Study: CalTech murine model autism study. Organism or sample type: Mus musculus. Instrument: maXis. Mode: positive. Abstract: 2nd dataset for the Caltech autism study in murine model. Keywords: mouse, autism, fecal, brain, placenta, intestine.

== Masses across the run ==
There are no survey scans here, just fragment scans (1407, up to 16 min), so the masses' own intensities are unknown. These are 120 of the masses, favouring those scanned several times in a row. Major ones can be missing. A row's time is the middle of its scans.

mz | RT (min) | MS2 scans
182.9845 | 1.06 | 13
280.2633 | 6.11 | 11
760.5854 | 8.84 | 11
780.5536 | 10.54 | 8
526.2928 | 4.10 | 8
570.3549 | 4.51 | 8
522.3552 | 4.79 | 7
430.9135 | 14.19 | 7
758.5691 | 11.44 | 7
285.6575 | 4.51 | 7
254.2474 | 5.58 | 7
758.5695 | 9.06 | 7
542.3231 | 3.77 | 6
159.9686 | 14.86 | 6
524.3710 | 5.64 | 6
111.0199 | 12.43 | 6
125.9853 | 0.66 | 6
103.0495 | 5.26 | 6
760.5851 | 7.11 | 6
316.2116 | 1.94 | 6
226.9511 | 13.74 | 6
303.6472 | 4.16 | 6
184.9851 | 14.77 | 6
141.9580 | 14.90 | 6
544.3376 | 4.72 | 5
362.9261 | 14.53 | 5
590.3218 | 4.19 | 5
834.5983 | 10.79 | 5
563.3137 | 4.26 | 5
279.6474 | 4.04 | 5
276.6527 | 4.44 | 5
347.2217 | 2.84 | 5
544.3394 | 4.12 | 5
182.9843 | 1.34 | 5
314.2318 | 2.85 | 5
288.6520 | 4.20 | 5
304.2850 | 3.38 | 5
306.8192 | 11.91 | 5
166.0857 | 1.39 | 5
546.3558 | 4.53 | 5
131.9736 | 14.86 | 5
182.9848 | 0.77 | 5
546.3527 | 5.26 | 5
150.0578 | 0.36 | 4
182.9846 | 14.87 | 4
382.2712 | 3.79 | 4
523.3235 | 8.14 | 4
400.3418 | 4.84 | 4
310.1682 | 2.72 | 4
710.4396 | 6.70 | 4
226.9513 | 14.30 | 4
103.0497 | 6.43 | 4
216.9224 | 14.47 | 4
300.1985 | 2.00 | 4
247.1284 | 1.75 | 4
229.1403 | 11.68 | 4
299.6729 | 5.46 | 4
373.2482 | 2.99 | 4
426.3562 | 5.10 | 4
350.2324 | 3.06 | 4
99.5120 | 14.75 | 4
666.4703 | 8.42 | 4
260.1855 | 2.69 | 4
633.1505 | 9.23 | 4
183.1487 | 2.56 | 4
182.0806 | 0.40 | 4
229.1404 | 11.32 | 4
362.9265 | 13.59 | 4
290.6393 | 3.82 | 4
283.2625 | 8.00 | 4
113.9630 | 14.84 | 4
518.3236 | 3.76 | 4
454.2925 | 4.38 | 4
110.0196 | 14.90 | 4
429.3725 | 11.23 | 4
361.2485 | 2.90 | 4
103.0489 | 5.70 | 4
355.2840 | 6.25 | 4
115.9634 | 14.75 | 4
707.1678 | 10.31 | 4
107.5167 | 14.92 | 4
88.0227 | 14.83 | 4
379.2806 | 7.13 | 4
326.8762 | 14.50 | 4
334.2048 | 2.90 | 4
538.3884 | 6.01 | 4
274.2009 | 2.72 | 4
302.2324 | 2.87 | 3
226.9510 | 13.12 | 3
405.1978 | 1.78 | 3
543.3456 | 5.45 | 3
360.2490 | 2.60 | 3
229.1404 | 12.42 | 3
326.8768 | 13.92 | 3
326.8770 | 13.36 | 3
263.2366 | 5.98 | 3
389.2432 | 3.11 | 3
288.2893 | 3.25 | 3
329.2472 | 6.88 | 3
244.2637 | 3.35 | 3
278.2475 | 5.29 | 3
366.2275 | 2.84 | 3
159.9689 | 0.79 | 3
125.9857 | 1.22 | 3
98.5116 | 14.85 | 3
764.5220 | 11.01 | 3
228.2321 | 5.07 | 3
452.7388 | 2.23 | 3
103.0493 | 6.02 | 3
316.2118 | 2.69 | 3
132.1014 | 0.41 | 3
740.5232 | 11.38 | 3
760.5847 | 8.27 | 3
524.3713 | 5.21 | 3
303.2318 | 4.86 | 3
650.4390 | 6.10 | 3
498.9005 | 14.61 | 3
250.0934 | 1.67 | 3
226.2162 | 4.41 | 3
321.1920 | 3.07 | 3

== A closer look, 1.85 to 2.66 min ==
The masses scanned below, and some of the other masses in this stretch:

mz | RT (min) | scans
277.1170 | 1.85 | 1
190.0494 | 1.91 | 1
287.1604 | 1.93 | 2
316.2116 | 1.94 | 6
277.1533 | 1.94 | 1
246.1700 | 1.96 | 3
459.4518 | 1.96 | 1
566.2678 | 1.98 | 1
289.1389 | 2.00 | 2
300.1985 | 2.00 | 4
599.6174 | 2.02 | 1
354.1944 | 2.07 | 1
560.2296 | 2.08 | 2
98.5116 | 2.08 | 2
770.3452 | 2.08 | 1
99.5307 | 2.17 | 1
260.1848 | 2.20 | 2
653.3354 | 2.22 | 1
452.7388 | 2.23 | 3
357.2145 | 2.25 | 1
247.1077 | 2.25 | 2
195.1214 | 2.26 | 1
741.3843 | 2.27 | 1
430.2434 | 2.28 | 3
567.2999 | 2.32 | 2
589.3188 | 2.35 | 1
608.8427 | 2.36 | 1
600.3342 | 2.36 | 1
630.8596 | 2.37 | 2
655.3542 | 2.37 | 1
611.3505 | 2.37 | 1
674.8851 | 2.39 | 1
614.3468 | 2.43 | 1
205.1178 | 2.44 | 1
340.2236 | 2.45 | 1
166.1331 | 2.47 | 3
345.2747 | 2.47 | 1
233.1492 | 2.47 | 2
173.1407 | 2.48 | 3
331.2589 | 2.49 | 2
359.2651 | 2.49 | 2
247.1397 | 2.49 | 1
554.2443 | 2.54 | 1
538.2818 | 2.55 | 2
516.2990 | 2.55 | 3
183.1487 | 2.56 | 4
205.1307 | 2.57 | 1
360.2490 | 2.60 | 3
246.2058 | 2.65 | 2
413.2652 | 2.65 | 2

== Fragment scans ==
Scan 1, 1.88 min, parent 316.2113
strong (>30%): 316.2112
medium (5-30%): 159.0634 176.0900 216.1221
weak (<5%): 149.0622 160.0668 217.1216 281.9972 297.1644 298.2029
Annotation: Tentative composition C16H30NO5+. Estimated probability 0.63.
Ranked candidates for C16H29NO5 [M+H]+: COC(=O)CCC(=O)OCCN1C(C)(C)CC(O)CC1(C)C (0.38); C=C(CC(=O)OC)OOCCN1C(C)(C)CC(O)CC1(C)C (0.05); other (0.57)
Fragment ions: 176.0900 C7H14NO4+; 216.1221 C10H18NO4+; 217.1216 C14H17O2+; 298.2029 C16H28NO4+ loss of H2O; 316.2112 C16H30NO5+ (precursor)

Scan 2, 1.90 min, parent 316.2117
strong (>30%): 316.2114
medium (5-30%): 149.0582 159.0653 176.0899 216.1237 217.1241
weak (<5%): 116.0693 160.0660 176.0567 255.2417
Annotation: Tentative composition C16H30NO5+. Estimated probability 0.79.
Ranked candidates for C16H29NO5 [M+H]+: COC(=O)CCC(=O)OCCN1C(C)(C)CC(O)CC1(C)C (0.14); C=C(CC(=O)OC)OOCCN1C(C)(C)CC(O)CC1(C)C (0.13); other (0.73)
Fragment ions: 116.0693 C5H10NO2+; 149.0582 C9H9O2+; 159.0653 C7H11O4+; 176.0899 C7H14NO4+; 216.1237 C10H18NO4+; 316.2114 C16H30NO5+ (precursor)

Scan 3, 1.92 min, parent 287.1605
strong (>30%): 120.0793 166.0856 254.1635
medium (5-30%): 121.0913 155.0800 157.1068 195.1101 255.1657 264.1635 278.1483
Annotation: Formula candidates: C13H23N2O5+, score 0.30.

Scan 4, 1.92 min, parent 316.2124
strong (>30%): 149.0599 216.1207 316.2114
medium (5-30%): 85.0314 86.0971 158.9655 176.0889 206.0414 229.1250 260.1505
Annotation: Tentative composition C16H30NO5+. This scan alone may not settle the call.

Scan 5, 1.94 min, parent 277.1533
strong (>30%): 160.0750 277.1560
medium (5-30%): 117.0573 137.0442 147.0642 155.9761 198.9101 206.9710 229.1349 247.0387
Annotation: C15H21N2O3+; most likely C15H20N2O3 as [M+H]+. No structure assigned. This scan alone may not settle the call. Estimated probability 0.90.
Fragment ions: 160.0750 C10H10NO+; 229.1349 C14H17N2O+ loss of CH4O2; 277.1560 C15H21N2O3+ (precursor)

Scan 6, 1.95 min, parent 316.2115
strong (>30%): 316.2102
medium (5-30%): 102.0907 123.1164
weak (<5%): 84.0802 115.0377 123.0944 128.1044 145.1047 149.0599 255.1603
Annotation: C16H30NO5+; most likely C16H29NO5 as [M+H]+. No structure assigned. Estimated probability 0.82.
Ranked candidates for C16H29NO5 [M+H]+: COC(=O)CCC(=O)OCCN1C(C)(C)CC(O)CC1(C)C (0.20); COC(=O)CCC(=O)OC1CC(C)(C)N(CCO)C(C)(C)C1 (in silico) (0.06); other (0.74)
Fragment ions: 84.0802 C5H10N+; 102.0907 C5H12NO+; 115.0377 C5H7O3+; 123.1164 C9H15+; 149.0599 C9H9O2+; 255.1603 C14H23O4+ loss of C2H7NO; 316.2102 C16H30NO5+ (precursor)

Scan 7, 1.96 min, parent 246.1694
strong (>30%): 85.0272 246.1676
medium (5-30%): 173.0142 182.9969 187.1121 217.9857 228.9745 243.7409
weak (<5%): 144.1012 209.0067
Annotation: Tentative composition C12H24NO4+.

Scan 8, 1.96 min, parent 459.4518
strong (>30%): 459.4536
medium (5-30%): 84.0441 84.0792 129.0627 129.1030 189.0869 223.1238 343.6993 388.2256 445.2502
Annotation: Fragments with one fitting formula: 129.1030 C6H13N2O+, 84.0441 C4H6NO+. Often a marker: 84.0441 (glutamate or glutamine fragment); isomers are possible.

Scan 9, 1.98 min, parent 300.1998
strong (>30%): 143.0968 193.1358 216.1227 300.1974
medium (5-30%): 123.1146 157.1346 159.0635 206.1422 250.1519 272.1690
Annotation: Mass differences fit C2H4 to 272.1690. Fragments with one fitting formula: 157.1346 C8H17N2O+.

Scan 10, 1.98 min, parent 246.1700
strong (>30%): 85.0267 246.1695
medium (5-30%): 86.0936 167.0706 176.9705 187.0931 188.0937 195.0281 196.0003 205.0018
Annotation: The ion is C12H24NO4+.

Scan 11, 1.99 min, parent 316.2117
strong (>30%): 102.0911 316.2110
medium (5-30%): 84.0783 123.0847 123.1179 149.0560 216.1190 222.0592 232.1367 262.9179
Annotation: Tentative composition C16H30NO5+. This scan alone may not settle the call.

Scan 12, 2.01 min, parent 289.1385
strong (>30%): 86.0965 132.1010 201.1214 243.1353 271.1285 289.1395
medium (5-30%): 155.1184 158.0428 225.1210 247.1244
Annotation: C12H21N2O6+; most likely C12H20N2O6 as [M+H]+. No structure assigned. Estimated probability 0.81. Class: Carboxylic acids and derivatives.
Fragment ions: 86.0965 C5H12N+; 132.1010 C6H14NO2+; 155.1184 C8H15N2O+; 201.1214 C9H17N2O3+ loss of C3H4O3; 243.1353 C11H19N2O4+ loss of CH2O2; 271.1285 C12H19N2O5+ loss of H2O; 289.1395 C12H21N2O6+ (precursor)

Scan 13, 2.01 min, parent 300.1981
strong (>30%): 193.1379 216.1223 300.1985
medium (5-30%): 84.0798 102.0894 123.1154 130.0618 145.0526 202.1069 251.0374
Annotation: Fragments with one fitting formula: 84.0798 C5H10N+. Often a marker: 84.0798 (lysine or pipecolate immonium); isomers are possible.

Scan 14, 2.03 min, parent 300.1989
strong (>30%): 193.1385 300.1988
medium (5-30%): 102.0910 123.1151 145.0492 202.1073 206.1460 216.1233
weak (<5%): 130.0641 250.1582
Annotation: No confident match or formula.

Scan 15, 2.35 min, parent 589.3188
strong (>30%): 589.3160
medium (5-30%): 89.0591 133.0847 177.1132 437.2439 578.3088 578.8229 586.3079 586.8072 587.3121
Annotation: Fragments with one fitting formula: 89.0591 C4H9O2+. Often a marker: 89.0591 (polyethylene glycol unit); isomers are possible.

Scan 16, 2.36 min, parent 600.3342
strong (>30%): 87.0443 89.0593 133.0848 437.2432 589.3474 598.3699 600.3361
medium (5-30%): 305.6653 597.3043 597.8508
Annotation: Tentative composition C30H50NO11+. The call may need more than this one scan.

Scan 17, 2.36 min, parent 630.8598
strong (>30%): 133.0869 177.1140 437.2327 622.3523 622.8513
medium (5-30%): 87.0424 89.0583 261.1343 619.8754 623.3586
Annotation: Fragments with one fitting formula: 89.0583 C4H9O2+. Often a marker: 89.0583 (polyethylene glycol unit); isomers are possible.

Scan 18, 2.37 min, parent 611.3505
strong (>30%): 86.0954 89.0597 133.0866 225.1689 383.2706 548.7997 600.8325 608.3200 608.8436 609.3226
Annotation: Fragments with one fitting formula: 89.0597 C4H9O2+, 86.0954 C5H12N+. Often a marker: 89.0597 (polyethylene glycol unit), 86.0954 (leucine or isoleucine immonium); isomers are possible.

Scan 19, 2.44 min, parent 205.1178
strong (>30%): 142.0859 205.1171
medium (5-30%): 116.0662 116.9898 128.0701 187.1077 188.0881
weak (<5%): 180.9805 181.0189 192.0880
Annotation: C8H17N2O4+; most likely C8H16N2O4 as [M+H]+. No structure assigned. This scan alone may not settle the call. Estimated probability 0.74.
Fragment ions: 128.0701 C6H10NO2+ loss of C2H7NO2; 142.0859 C7H12NO2+ loss of CH5NO2; 187.1077 C8H15N2O3+ loss of H2O; 205.1171 C8H17N2O4+ (precursor)

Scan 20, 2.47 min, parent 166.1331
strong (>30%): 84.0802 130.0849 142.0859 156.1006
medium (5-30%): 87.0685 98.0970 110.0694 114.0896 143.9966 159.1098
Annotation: Tentative composition C9H16N3+. Some main peaks are unassigned, so the spectrum may be mixed.

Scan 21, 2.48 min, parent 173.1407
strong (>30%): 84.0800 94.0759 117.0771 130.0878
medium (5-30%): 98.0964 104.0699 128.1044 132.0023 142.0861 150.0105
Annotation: Mass differences fit C4H8 to 117.0771. Fragments with one fitting formula: 104.0699 C4H10NO2+, 98.0964 C6H12N+, 84.0800 C5H10N+. Often a marker: 84.0800 (lysine or pipecolate immonium); isomers are possible.

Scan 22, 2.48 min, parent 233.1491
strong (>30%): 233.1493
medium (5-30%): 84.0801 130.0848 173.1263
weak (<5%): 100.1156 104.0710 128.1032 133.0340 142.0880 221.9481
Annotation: C10H21N2O4+; most likely C10H20N2O4 as [M+H]+. No structure assigned. Estimated probability 0.79. Class: Carboxylic acids and derivatives.
Ranked candidates for C10H20N2O4 [M+H]+: Ethylenediamine-N,N'-di-a-butyric acid, CCC(NCCNC(CC)C(=O)O)C(=O)O (0.13); other (0.87)
Fragment ions: 84.0801 C5H10N+; 104.0710 C4H10NO2+; 130.0848 C6H12NO2+; 233.1493 C10H21N2O4+ (precursor)

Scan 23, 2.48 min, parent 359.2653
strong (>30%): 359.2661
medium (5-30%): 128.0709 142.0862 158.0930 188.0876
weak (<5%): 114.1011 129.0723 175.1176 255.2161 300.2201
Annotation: Tentative composition C17H35N4O4+. Estimated probability 0.57.
Fragment ions: 114.1011 C5H12N3+; 128.0709 C6H10NO2+; 142.0862 C7H12NO2+; 158.0930 C6H12N3O2+; 175.1176 C6H15N4O2+; 255.2161 C13H27N4O+; 359.2661 C17H35N4O4+ (precursor)

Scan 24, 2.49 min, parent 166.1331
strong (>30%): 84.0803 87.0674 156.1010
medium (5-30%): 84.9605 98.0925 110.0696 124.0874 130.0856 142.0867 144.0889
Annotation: Tentative composition C9H16N3+. Some main peaks are unassigned, so the spectrum may be mixed.

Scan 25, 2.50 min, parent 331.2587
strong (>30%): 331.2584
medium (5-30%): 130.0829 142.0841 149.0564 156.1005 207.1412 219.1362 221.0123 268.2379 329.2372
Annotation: Tentative composition C17H35N2O4+. This scan alone may not settle the call.

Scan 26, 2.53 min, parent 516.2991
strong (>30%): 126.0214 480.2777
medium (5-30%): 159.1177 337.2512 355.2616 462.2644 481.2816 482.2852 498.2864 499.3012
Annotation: [M+H]+ of C26H45NO7S. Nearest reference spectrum taurohyocholic acid, C(CC(=O)NCCS(=O)(=O)O)C(C)C1CCC2C3C(O)C(O)C4CC(O)CCC4(C)C3CCC12C; the fit is partial, so an isomer is as likely.
Fragment ions: 126.0214 C2H8NO3S+; 337.2512 C24H33O+; 355.2616 C24H35O2+; 462.2644 C26H40NO4S+ loss of 3 H2O; 480.2777 C26H42NO5S+ loss of 2 H2O; 498.2864 C26H44NO6S+ loss of H2O

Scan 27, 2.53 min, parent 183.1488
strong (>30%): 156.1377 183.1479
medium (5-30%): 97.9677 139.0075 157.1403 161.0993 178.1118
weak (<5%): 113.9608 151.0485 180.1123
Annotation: C10H19N2O+; most likely C10H18N2O as [M+H]+. No structure assigned. This scan alone may not settle the call. Estimated probability 0.92.
Fragment ions: 156.1377 C9H18NO+ loss of HCN; 183.1479 C10H19N2O+ (precursor)

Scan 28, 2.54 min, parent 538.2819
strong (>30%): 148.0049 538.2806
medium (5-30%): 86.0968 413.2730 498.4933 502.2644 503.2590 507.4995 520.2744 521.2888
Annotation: Elutes with scan 26, and together they fit one molecule, C26H45NO7S, as [M+H]+ there and [M+Na]+ here. Without that clue: Tentatively Taurocholic acid, CC(CCC(=O)NCCS(=O)(=O)O)C1CCC2C3C(O)CC4CC(O)CCC4(C)C3CC(O)C12C or a related isomer (C26H45NO7S, [M+Na]+).

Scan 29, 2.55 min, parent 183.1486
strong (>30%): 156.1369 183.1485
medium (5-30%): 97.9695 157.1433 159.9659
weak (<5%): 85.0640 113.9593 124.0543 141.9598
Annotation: C10H19N2O+; most likely C10H18N2O as [M+H]+. No structure assigned. This scan alone may not settle the call. Estimated probability 0.91.
Fragment ions: 156.1369 C9H18NO+ loss of HCN; 183.1485 C10H19N2O+ (precursor)

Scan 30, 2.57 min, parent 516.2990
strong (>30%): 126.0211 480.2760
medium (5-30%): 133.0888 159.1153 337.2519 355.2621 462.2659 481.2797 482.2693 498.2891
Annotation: Formula C26H45NO7S, ion [M+H]+. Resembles taurohyocholic acid (CC(CCC(=O)NCCS(=O)(=O)O)C1CCC2C3C(O)C(O)C4CC(O)CCC4(C)C3CCC12C) but not peak for peak; possibly an isomer.
Fragment ions: 126.0211 C2H8NO3S+; 337.2519 C24H33O+; 355.2621 C24H35O2+; 462.2659 C26H40NO4S+ loss of 3 H2O; 480.2760 C26H42NO5S+ loss of 2 H2O; 498.2891 C26H44NO6S+ loss of H2O

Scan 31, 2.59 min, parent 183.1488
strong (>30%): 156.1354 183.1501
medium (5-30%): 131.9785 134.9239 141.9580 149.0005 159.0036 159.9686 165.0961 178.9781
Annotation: The ion is C10H19N2O+. This scan alone may not settle the call. Some main peaks are unassigned, so the spectrum may be mixed.

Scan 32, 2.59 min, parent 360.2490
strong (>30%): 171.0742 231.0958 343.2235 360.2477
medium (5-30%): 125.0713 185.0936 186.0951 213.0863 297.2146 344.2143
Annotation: Mass differences fit NH3 to 343.2235.

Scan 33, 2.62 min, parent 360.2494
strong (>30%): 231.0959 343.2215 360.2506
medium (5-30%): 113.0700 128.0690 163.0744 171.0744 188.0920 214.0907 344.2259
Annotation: The ion is C17H34N3O5+. This scan alone may not settle the call.

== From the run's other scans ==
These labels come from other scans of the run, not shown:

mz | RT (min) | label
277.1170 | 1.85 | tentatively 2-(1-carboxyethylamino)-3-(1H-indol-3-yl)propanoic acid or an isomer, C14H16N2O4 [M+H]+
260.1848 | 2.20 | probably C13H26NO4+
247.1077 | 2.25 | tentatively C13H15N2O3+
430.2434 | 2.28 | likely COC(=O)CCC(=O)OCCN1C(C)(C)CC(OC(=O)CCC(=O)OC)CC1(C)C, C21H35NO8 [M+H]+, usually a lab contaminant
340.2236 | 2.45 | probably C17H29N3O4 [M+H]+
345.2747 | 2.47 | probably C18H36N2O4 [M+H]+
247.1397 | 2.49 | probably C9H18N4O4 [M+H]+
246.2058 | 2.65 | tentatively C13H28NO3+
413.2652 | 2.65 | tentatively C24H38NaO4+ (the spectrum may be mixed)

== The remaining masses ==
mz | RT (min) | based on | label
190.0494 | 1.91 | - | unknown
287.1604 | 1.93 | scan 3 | unknown
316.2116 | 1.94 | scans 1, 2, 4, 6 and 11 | probably C16H29NO5 [M+H]+
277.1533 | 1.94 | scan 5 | probably C15H20N2O3 [M+H]+
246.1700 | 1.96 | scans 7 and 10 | tentatively C12H24NO4+
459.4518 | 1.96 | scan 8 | unknown
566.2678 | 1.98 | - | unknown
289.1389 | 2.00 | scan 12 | probably C12H20N2O6 [M+H]+
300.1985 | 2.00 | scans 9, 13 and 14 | unknown
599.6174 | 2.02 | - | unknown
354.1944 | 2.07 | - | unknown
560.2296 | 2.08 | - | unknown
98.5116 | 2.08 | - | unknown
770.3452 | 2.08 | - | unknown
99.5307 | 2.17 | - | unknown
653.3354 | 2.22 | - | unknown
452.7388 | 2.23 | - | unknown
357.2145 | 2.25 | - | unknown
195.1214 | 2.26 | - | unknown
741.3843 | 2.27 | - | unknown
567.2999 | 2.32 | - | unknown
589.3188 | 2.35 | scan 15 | unknown
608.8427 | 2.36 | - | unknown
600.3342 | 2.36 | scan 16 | tentatively C30H50NO11+
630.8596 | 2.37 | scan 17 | unknown
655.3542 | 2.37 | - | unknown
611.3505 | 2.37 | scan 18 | unknown
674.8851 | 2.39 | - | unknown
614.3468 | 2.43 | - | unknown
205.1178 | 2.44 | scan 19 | probably C8H16N2O4 [M+H]+
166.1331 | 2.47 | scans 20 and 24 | tentatively C9H16N3+ (the spectrum may be mixed)
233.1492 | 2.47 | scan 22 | probably C10H20N2O4 [M+H]+
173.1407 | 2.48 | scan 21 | unknown
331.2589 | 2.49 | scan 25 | tentatively C17H35N2O4+
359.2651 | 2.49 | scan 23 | tentatively C17H35N4O4+
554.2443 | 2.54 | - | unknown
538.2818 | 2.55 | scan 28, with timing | tentatively Taurocholic acid or an isomer, C26H45NO7S [M+Na]+, though it may just be [M+Na]+ of the molecule that gives 516.2990 (tentatively taurohyocholic acid or an isomer)
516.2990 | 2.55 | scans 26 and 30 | tentatively taurohyocholic acid or an isomer, C26H45NO7S [M+H]+
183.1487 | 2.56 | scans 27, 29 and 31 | probably C10H18N2O [M+H]+
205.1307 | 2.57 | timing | probably [M+Na]+ of the molecule that gives 183.1487 (C10H18N2O)
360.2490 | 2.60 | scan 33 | probably C17H34N3O5+

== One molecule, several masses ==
- At 2.56 min, 2 masses probably come from one molecule, C10H18N2O: 183.1487 [M+H]+ and 205.1307 [M+Na]+.